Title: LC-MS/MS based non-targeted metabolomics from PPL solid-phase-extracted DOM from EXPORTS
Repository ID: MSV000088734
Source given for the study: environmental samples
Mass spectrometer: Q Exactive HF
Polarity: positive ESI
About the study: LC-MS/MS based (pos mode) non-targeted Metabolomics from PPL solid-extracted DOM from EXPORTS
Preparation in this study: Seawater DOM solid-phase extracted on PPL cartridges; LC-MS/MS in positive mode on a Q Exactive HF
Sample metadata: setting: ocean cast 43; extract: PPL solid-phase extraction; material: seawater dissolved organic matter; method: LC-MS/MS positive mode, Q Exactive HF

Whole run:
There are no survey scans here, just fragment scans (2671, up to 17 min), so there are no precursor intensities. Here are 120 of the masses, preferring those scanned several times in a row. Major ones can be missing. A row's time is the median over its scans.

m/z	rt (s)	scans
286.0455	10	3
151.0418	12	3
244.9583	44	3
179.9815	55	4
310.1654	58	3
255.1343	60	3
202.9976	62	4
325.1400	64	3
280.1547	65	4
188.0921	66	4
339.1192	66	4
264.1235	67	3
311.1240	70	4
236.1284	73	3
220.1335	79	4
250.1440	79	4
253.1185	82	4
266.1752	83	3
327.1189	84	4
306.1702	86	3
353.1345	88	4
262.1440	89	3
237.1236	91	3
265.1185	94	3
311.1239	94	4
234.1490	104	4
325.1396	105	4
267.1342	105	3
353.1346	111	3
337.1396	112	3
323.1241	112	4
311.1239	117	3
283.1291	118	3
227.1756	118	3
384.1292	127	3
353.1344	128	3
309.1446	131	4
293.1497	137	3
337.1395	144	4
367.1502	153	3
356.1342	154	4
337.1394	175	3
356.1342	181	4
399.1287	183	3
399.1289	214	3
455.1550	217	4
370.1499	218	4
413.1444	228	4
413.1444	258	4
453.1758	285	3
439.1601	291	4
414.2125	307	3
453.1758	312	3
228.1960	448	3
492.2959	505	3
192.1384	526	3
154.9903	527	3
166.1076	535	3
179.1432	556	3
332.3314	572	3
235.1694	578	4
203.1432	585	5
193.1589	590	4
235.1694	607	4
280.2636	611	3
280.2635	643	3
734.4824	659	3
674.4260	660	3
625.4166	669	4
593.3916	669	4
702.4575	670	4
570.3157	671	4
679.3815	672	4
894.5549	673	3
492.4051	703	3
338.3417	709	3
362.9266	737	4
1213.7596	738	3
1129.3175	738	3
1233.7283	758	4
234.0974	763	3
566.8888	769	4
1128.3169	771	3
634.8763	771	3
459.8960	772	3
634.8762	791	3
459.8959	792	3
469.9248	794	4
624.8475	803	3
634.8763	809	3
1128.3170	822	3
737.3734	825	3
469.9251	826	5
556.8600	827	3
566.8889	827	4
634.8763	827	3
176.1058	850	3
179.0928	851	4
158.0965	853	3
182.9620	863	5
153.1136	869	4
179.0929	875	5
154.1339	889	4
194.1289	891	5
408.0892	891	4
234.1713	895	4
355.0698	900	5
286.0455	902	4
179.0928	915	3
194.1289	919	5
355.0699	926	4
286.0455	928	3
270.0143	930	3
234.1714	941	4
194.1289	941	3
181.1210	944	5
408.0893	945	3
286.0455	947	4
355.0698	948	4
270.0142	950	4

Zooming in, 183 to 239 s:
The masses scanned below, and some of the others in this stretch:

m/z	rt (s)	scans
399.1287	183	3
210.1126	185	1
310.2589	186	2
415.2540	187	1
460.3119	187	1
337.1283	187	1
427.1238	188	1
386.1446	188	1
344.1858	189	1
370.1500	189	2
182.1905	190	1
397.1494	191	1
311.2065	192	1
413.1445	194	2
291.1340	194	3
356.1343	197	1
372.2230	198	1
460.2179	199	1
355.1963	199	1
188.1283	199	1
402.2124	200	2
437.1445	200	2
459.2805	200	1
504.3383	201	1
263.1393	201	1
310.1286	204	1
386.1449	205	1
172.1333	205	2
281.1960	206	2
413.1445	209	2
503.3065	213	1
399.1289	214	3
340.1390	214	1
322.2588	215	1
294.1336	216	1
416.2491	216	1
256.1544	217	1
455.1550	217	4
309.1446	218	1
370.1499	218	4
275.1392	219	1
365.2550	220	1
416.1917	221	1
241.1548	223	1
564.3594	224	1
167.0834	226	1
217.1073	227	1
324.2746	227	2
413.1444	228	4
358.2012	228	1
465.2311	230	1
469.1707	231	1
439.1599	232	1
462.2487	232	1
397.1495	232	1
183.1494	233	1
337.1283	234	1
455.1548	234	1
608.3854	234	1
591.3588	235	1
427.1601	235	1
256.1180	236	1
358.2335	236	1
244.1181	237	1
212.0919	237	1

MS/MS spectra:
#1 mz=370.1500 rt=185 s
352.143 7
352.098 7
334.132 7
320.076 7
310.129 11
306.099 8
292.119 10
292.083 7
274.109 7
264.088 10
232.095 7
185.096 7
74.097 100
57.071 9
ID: Ion formula probably C17H24NO8+. Estimated probability 0.59.
Annotated peaks: m/z 310.129 C15H20NO6+ (C2H4O2 lost); m/z 306.099 C15H16NO6+; m/z 292.119 C15H18NO5+ (C2H6O3 lost); m/z 292.083 C14H14NO6+; m/z 274.109 C15H16NO4+; m/z 264.088 C13H14NO5+; m/z 185.096 C13H13O+; m/z 74.097 C4H12N+; m/z 57.071 C4H9+

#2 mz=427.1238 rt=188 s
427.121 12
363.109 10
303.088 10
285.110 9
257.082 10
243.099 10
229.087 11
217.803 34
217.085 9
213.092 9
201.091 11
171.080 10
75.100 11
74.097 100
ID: Losses from the precursor: CH2O2 + H2O to 363.109. By mass alone: 74.097 C4H12N+. No formula scored well. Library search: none.

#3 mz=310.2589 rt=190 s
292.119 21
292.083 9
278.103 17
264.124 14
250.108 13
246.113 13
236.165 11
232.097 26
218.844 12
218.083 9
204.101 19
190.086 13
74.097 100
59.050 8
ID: By mass alone: 74.097 C4H12N+. No formula scored well. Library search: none.

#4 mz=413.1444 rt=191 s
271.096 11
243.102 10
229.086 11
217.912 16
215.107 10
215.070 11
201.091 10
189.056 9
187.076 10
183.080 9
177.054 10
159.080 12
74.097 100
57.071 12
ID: Ion formula probably C19H25O10+. Some main peaks are unassigned, so the spectrum may be mixed.

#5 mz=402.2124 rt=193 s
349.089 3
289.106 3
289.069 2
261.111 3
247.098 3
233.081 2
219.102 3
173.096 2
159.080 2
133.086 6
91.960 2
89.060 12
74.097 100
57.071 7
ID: Candidate ion formulas, none certain: C19H32NO8+, score 0.51. Assuming C19H32NO8+: fragments: 133.086 C6H13O3+, 89.060 C4H9O2+, 57.071 C4H9+. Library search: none.

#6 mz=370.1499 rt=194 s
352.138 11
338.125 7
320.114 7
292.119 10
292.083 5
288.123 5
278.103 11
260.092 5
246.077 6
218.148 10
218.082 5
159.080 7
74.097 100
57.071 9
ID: Ion formula probably C17H24NO8+. Estimated probability 0.58.
Annotated peaks: m/z 338.125 C16H20NO7+ (CH4O lost); m/z 320.114 C16H18NO6+; m/z 292.119 C15H18NO5+ (C2H6O3 lost); m/z 292.083 C14H14NO6+; m/z 278.103 C14H16NO5+ (C3H8O3 lost); m/z 260.092 C14H14NO4+; m/z 218.082 C12H12NO3+; m/z 159.080 C11H11O+; m/z 74.097 C4H12N+; m/z 57.071 C4H9+

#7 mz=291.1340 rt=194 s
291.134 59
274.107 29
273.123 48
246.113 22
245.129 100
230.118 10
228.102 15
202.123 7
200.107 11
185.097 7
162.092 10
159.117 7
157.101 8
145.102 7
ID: The ion is C15H19N2O4+. Estimated probability 0.99.
Annotated peaks: m/z 291.134 C15H19N2O4+ (precursor); m/z 273.123 C15H17N2O3+ (H2O lost); m/z 246.113 C14H16NO3+ (CH3NO lost); m/z 245.129 C14H17N2O2+ (CH2O2 lost); m/z 230.118 C14H16NO2+ (CH3NO2 lost); m/z 202.123 C13H16NO+ (C2H3NO3 lost); m/z 200.107 C13H14NO+ (C2H5NO3 lost); m/z 185.097 C13H13O+; m/z 162.092 C10H12NO+; m/z 159.117 C12H15+; m/z 157.101 C12H13+; m/z 145.102 C11H13+

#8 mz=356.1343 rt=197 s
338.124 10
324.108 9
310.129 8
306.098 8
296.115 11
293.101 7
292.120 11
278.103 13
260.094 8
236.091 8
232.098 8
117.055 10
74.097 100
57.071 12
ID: C16H22NO8+; most likely C16H21NO8 as [M+H]+. No structure assigned. Estimated probability 0.84.
Annotated peaks: m/z 338.124 C16H20NO7+ (H2O lost); m/z 324.108 C15H18NO7+ (CH4O lost); m/z 310.129 C15H20NO6+ (CH2O2 lost); m/z 306.098 C15H16NO6+; m/z 292.120 C15H18NO5+ (CH2O2 + H2O lost); m/z 278.103 C14H16NO5+ (C2H6O3 lost); m/z 232.098 C13H14NO3+; m/z 117.055 C5H9O3+; m/z 74.097 C4H12N+; m/z 57.071 C4H9+

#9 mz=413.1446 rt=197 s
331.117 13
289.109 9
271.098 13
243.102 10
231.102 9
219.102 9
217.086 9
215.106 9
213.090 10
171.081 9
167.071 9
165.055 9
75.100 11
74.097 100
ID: Ion formula probably C19H25O10+. Some main peaks are unassigned, so the spectrum may be mixed.

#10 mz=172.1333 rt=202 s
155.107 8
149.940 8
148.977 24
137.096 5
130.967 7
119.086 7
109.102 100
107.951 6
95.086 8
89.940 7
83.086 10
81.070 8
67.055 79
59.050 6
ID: C9H18NO2+; most likely C9H14O2 as [M+NH4]+. No structure assigned. Estimated probability 0.93.
Annotated peaks: m/z 155.107 C9H15O2+ (NH3 lost); m/z 137.096 C9H13O+ (H2O + NH3 lost); m/z 119.086 C9H11+ (2 H2O + NH3 lost); m/z 109.102 C8H13+ (CH5NO2 lost); m/z 95.086 C7H11+ (C2H7NO2 lost); m/z 83.086 C6H11+ (C3H7NO2 lost); m/z 81.070 C6H9+ (C3H9NO2 lost); m/z 67.055 C5H7+; m/z 59.050 C3H7O+

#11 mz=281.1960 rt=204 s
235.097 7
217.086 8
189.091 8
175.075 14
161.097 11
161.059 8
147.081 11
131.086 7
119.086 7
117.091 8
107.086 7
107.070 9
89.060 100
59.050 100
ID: C13H29O6+; most likely C13H28O6 as [M+H]+. No structure assigned. Estimated probability 0.97.
Annotated peaks: m/z 147.081 C10H11O+; m/z 131.086 C10H11+; m/z 119.086 C9H11+; m/z 117.091 C6H13O2+; m/z 107.086 C8H11+; m/z 107.070 C4H11O3+; m/z 89.060 C4H9O2+; m/z 59.050 C3H7O+

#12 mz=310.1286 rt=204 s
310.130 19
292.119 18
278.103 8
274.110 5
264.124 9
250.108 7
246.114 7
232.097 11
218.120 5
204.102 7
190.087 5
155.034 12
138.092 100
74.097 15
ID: The ion is C15H20NO6+. Estimated probability 0.99.
Annotated peaks: m/z 310.130 C15H20NO6+ (precursor); m/z 292.119 C15H18NO5+ (H2O lost); m/z 278.103 C14H16NO5+ (CH4O lost); m/z 264.124 C14H18NO4+ (CH2O2 lost); m/z 250.108 C13H16NO4+ (C2H4O2 lost); m/z 246.114 C14H16NO3+ (CH2O2 + H2O lost); m/z 232.097 C13H14NO3+ (C2H6O3 lost); m/z 204.102 C12H14NO2+; m/z 190.087 C11H12NO2+; m/z 155.034 C7H7O4+; m/z 138.092 C8H12NO+; m/z 74.097 C4H12N+

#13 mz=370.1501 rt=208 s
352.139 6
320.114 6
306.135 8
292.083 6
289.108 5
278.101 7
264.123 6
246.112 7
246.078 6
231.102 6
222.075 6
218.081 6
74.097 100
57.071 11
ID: Ion formula probably C17H24NO8+. Estimated probability 0.89.
Annotated peaks: m/z 320.114 C16H18NO6+; m/z 306.135 C16H20NO5+ (CH2O2 + H2O lost); m/z 292.083 C14H14NO6+; m/z 289.108 C16H17O5+; m/z 246.112 C14H16NO3+; m/z 231.102 C14H15O3+; m/z 218.081 C12H12NO3+; m/z 74.097 C4H12N+; m/z 57.071 C4H9+

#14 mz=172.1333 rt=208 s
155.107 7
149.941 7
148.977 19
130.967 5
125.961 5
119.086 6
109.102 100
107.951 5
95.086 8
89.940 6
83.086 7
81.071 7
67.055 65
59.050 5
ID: C9H18NO2+; most likely C9H14O2 as [M+NH4]+. No structure assigned. Estimated probability 0.93.
Annotated peaks: m/z 155.107 C9H15O2+ (NH3 lost); m/z 119.086 C9H11+ (2 H2O + NH3 lost); m/z 109.102 C8H13+ (CH5NO2 lost); m/z 95.086 C7H11+ (C2H7NO2 lost); m/z 83.086 C6H11+ (C3H7NO2 lost); m/z 81.071 C6H9+ (C3H9NO2 lost); m/z 67.055 C5H7+; m/z 59.050 C3H7O+

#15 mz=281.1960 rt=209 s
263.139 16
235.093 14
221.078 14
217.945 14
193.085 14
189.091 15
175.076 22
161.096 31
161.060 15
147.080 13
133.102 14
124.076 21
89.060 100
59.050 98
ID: C13H29O6+; most likely C13H28O6 as [M+H]+. No structure assigned. Estimated probability 0.96.
Annotated peaks: m/z 147.080 C10H11O+; m/z 133.102 C10H13+; m/z 89.060 C4H9O2+; m/z 59.050 C3H7O+

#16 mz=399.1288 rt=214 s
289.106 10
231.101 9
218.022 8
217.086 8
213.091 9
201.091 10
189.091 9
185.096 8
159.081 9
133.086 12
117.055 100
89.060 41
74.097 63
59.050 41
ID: C18H23O10+; most likely C18H22O10 as [M+H]+. No structure assigned. Estimated probability 0.94.
Annotated peaks: m/z 217.086 C13H13O3+; m/z 213.091 C14H13O2+; m/z 201.091 C13H13O2+; m/z 185.096 C13H13O+; m/z 159.081 C11H11O+; m/z 133.086 C6H13O3+; m/z 117.055 C5H9O3+; m/z 89.060 C4H9O2+; m/z 59.050 C3H7O+

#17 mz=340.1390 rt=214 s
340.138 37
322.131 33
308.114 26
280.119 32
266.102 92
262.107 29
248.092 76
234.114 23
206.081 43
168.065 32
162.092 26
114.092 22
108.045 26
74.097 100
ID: C16H22NO7+; most likely C16H21NO7 as [M+H]+. No structure assigned. Estimated probability 0.90.
Annotated peaks: m/z 340.138 C16H22NO7+ (precursor); m/z 308.114 C15H18NO6+ (CH4O lost); m/z 280.119 C14H18NO5+ (C2H4O2 lost); m/z 266.102 C13H16NO5+ (C3H6O2 lost); m/z 262.107 C14H16NO4+ (C2H6O3 lost); m/z 248.092 C13H14NO4+ (C3H8O3 lost); m/z 234.114 C13H16NO3+; m/z 206.081 C11H12NO3+; m/z 168.065 C8H10NO3+; m/z 162.092 C10H12NO+; m/z 114.092 C6H12NO+; m/z 108.045 C6H6NO+; m/z 74.097 C4H12N+

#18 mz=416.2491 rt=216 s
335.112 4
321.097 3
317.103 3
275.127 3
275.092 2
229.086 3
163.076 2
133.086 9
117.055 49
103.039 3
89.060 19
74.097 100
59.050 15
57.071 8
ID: The ion is C17H38NO10+. Estimated probability 0.93. Likely class: Carboxylic acids and derivatives.
Annotated peaks: m/z 133.086 C6H13O3+; m/z 117.055 C5H9O3+; m/z 89.060 C4H9O2+; m/z 59.050 C3H7O+; m/z 57.071 C4H9+

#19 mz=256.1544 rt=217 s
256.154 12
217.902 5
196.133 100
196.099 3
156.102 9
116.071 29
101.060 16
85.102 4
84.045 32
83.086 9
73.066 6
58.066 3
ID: The ion is C13H22NO4+. Estimated probability 0.93. Likely class: Carboxylic acids and derivatives.
Annotated peaks: m/z 256.154 C13H22NO4+ (precursor); m/z 196.133 C11H18NO2+ (C2H4O2 lost); m/z 156.102 C8H14NO2+; m/z 116.071 C5H10NO2+; m/z 101.060 C5H9O2+; m/z 84.045 C4H6NO+; m/z 83.086 C6H11+; m/z 73.066 C4H9O+

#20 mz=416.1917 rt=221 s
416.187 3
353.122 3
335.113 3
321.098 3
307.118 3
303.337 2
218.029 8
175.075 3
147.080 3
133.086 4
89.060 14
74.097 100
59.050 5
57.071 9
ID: Candidate ion formulas, none certain: C19H30NO9+, score 0.65. Assuming C19H30NO9+: fragments: 133.086 C6H13O3+, 89.060 C4H9O2+, 59.050 C3H7O+, 57.071 C4H9+. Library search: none.

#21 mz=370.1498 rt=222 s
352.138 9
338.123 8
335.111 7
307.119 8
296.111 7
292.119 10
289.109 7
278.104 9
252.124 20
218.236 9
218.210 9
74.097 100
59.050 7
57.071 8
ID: Ion formula probably C17H24NO8+. Estimated probability 0.64.
Annotated peaks: m/z 307.119 C16H19O6+ (CH5NO2 lost); m/z 292.119 C15H18NO5+ (C2H6O3 lost); m/z 278.104 C14H16NO5+ (C3H8O3 lost); m/z 252.124 C13H18NO4+; m/z 74.097 C4H12N+; m/z 59.050 C3H7O+; m/z 57.071 C4H9+

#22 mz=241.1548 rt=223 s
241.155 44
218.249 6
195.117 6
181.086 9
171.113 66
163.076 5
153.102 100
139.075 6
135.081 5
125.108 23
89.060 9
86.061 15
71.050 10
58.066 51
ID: The ion is C12H21N2O3+. Estimated probability 0.96.
Annotated peaks: m/z 241.155 C12H21N2O3+ (precursor); m/z 181.086 C10H13O3+ (C2H8N2 lost); m/z 171.113 C8H15N2O2+ (C4H6O lost); m/z 163.076 C10H11O2+; m/z 153.102 C8H13N2O+ (C4H8O2 lost); m/z 139.075 C8H11O2+; m/z 135.081 C9H11O+; m/z 125.108 C7H13N2+; m/z 86.061 C4H8NO+; m/z 71.050 C4H7O+; m/z 58.066 C3H8N+

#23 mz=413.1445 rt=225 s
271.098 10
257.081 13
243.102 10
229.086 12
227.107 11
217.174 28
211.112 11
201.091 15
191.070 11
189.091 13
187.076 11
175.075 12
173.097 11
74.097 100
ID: Ion formula probably C19H25O10+. Some main peaks are unassigned, so the spectrum may be mixed.

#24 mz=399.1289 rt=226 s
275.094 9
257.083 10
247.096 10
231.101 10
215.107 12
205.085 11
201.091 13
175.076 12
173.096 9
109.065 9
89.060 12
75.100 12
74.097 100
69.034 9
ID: Ion formula probably C18H23O10+. A better scan would help confirm this. Some main peaks are unassigned, so the spectrum may be mixed.

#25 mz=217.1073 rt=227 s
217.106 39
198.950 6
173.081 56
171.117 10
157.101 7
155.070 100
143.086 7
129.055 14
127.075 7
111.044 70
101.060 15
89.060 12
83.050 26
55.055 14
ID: [M+H]+ of C10H16O5; a weak lead is Lactone G (AA-DEG), O=C1CCCCC(=O)OCCOCCO1 or something close to it. Estimated probability 0.60.
Annotated peaks: m/z 217.106 C10H17O5+ (precursor); m/z 173.081 C8H13O4+ (C2H4O lost); m/z 155.070 C8H11O3+ (C2H6O2 lost); m/z 129.055 C6H9O3+ (C4H8O2 lost); m/z 127.075 C7H11O2+ (C3H6O3 lost); m/z 111.044 C6H7O2+; m/z 101.060 C5H9O2+; m/z 89.060 C4H9O2+; m/z 83.050 C5H7O+; m/z 55.055 C4H7+
Ranked candidates for C10H16O5 [M+H]+: Lactone G (AA-DEG), O=C1CCCCC(=O)OCCOCCO1 (38%); not listed (62%)

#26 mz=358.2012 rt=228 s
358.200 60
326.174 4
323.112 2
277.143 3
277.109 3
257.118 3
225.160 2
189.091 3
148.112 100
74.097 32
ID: Candidate ion formulas, none certain: C21H28NO4+, score 0.85. Assuming C21H28NO4+: fragment formulas: 148.112 C10H14N+, 74.097 C4H12N+. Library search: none.

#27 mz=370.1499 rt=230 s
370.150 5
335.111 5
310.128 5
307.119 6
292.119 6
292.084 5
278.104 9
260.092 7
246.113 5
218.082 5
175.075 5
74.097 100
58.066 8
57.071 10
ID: Ion formula probably C17H24NO8+. Estimated probability 0.61.
Annotated peaks: m/z 370.150 C17H24NO8+ (precursor); m/z 307.119 C16H19O6+ (CH5NO2 lost); m/z 292.119 C15H18NO5+ (C2H6O3 lost); m/z 278.104 C14H16NO5+ (C3H8O3 lost); m/z 260.092 C14H14NO4+; m/z 246.113 C14H16NO3+; m/z 218.082 C12H12NO3+; m/z 175.075 C11H11O2+; m/z 74.097 C4H12N+; m/z 58.066 C3H8N+; m/z 57.071 C4H9+

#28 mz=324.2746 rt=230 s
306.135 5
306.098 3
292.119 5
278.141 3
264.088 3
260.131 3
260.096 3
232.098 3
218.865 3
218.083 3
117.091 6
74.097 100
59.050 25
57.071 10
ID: Ion formula probably C16H38NO5+. Estimated probability 0.57.
Annotated peaks: m/z 117.091 C6H13O2+; m/z 59.050 C3H7O+; m/z 57.071 C4H9+

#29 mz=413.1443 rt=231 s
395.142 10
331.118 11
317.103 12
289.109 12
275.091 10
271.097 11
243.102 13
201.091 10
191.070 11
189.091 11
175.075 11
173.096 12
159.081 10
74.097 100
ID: C19H25O10+; most likely C19H24O10 as [M+H]+. No structure assigned. Estimated probability 0.94.
Annotated peaks: m/z 331.118 C18H19O6+; m/z 317.103 C17H17O6+; m/z 289.109 C16H17O5+; m/z 275.091 C15H15O5+; m/z 271.097 C16H15O4+; m/z 243.102 C15H15O3+; m/z 201.091 C13H13O2+; m/z 191.070 C11H11O3+; m/z 189.091 C12H13O2+; m/z 175.075 C11H11O2+; m/z 173.096 C12H13O+; m/z 159.081 C11H11O+

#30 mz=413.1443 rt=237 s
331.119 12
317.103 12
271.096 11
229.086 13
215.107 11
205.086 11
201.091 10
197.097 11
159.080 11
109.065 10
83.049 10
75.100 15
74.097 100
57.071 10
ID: Ion formula probably C19H25O10+. Some main peaks are unassigned, so the spectrum may be mixed.

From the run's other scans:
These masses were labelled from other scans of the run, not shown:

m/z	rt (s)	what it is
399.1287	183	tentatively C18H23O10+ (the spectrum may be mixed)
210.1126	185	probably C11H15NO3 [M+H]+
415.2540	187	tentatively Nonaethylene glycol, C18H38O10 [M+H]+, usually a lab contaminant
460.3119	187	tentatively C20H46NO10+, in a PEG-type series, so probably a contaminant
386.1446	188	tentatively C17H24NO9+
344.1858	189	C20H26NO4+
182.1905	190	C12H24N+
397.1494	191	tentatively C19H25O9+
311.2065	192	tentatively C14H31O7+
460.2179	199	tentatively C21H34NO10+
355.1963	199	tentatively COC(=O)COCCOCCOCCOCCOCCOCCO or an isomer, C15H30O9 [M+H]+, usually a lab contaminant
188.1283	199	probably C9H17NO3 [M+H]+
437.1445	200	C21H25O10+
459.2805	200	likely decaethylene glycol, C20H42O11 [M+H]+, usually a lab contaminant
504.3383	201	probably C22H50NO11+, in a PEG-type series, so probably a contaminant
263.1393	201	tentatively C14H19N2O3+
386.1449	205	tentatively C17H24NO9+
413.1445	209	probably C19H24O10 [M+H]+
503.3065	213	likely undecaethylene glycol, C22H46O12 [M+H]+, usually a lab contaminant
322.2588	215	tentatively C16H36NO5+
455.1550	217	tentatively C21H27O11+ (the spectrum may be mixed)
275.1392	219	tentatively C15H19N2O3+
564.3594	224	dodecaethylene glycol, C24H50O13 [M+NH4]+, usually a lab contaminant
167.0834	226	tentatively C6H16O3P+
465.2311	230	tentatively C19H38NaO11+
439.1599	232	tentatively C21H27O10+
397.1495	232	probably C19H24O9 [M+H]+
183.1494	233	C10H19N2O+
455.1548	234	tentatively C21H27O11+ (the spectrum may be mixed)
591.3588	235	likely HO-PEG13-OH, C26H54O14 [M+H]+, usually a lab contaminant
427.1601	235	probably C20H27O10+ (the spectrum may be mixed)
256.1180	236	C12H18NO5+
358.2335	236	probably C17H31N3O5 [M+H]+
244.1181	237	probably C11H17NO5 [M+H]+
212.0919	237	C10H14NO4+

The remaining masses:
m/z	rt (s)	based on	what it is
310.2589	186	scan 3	unknown
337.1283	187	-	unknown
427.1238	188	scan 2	unknown
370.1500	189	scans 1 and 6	tentatively C17H24NO8+
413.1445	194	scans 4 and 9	tentatively C19H25O10+ (the spectrum may be mixed)
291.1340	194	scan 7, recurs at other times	C15H19N2O4+ (perhaps background, or a peak's tail)
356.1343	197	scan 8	probably C16H21NO8 [M+H]+
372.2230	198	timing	probably [M+NH4]+ of the molecule that gives 355.1963 (tentatively COC(=O)COCCOCCOCCOCCOCCOCCO or an isomer), usually a lab contaminant
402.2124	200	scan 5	unknown
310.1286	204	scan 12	C15H20NO6+
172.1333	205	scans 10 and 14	probably C9H14O2 [M+NH4]+
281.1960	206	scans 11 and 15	probably C13H28O6 [M+H]+
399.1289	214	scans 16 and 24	probably C18H22O10 [M+H]+
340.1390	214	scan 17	probably C16H21NO7 [M+H]+
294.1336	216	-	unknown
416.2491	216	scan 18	C17H38NO10+
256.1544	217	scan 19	C13H22NO4+
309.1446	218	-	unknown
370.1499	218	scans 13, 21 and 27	tentatively C17H24NO8+
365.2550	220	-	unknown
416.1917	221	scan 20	unknown
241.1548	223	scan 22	C12H21N2O3+
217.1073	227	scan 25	tentatively Lactone G (AA-DEG) or an isomer, C10H16O5 [M+H]+, usually a lab contaminant
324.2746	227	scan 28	tentatively C16H38NO5+
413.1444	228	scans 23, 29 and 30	probably C19H24O10 [M+H]+
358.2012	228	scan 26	unknown
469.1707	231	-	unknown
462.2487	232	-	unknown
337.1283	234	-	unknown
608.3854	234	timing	probably [M+NH4]+ of the molecule that gives 591.3588 (likely HO-PEG13-OH), usually a lab contaminant

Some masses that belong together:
- At 199 s, 2 masses probably come from one molecule, tentatively COC(=O)COCCOCCOCCOCCOCCOCCO or an isomer (C15H30O9), usually a lab contaminant: 355.1963 [M+H]+ and 372.2230 [M+NH4]+.
- At 235 s, 2 masses probably come from one molecule, likely HO-PEG13-OH (C26H54O14), usually a lab contaminant: 591.3588 [M+H]+ and 608.3854 [M+NH4]+.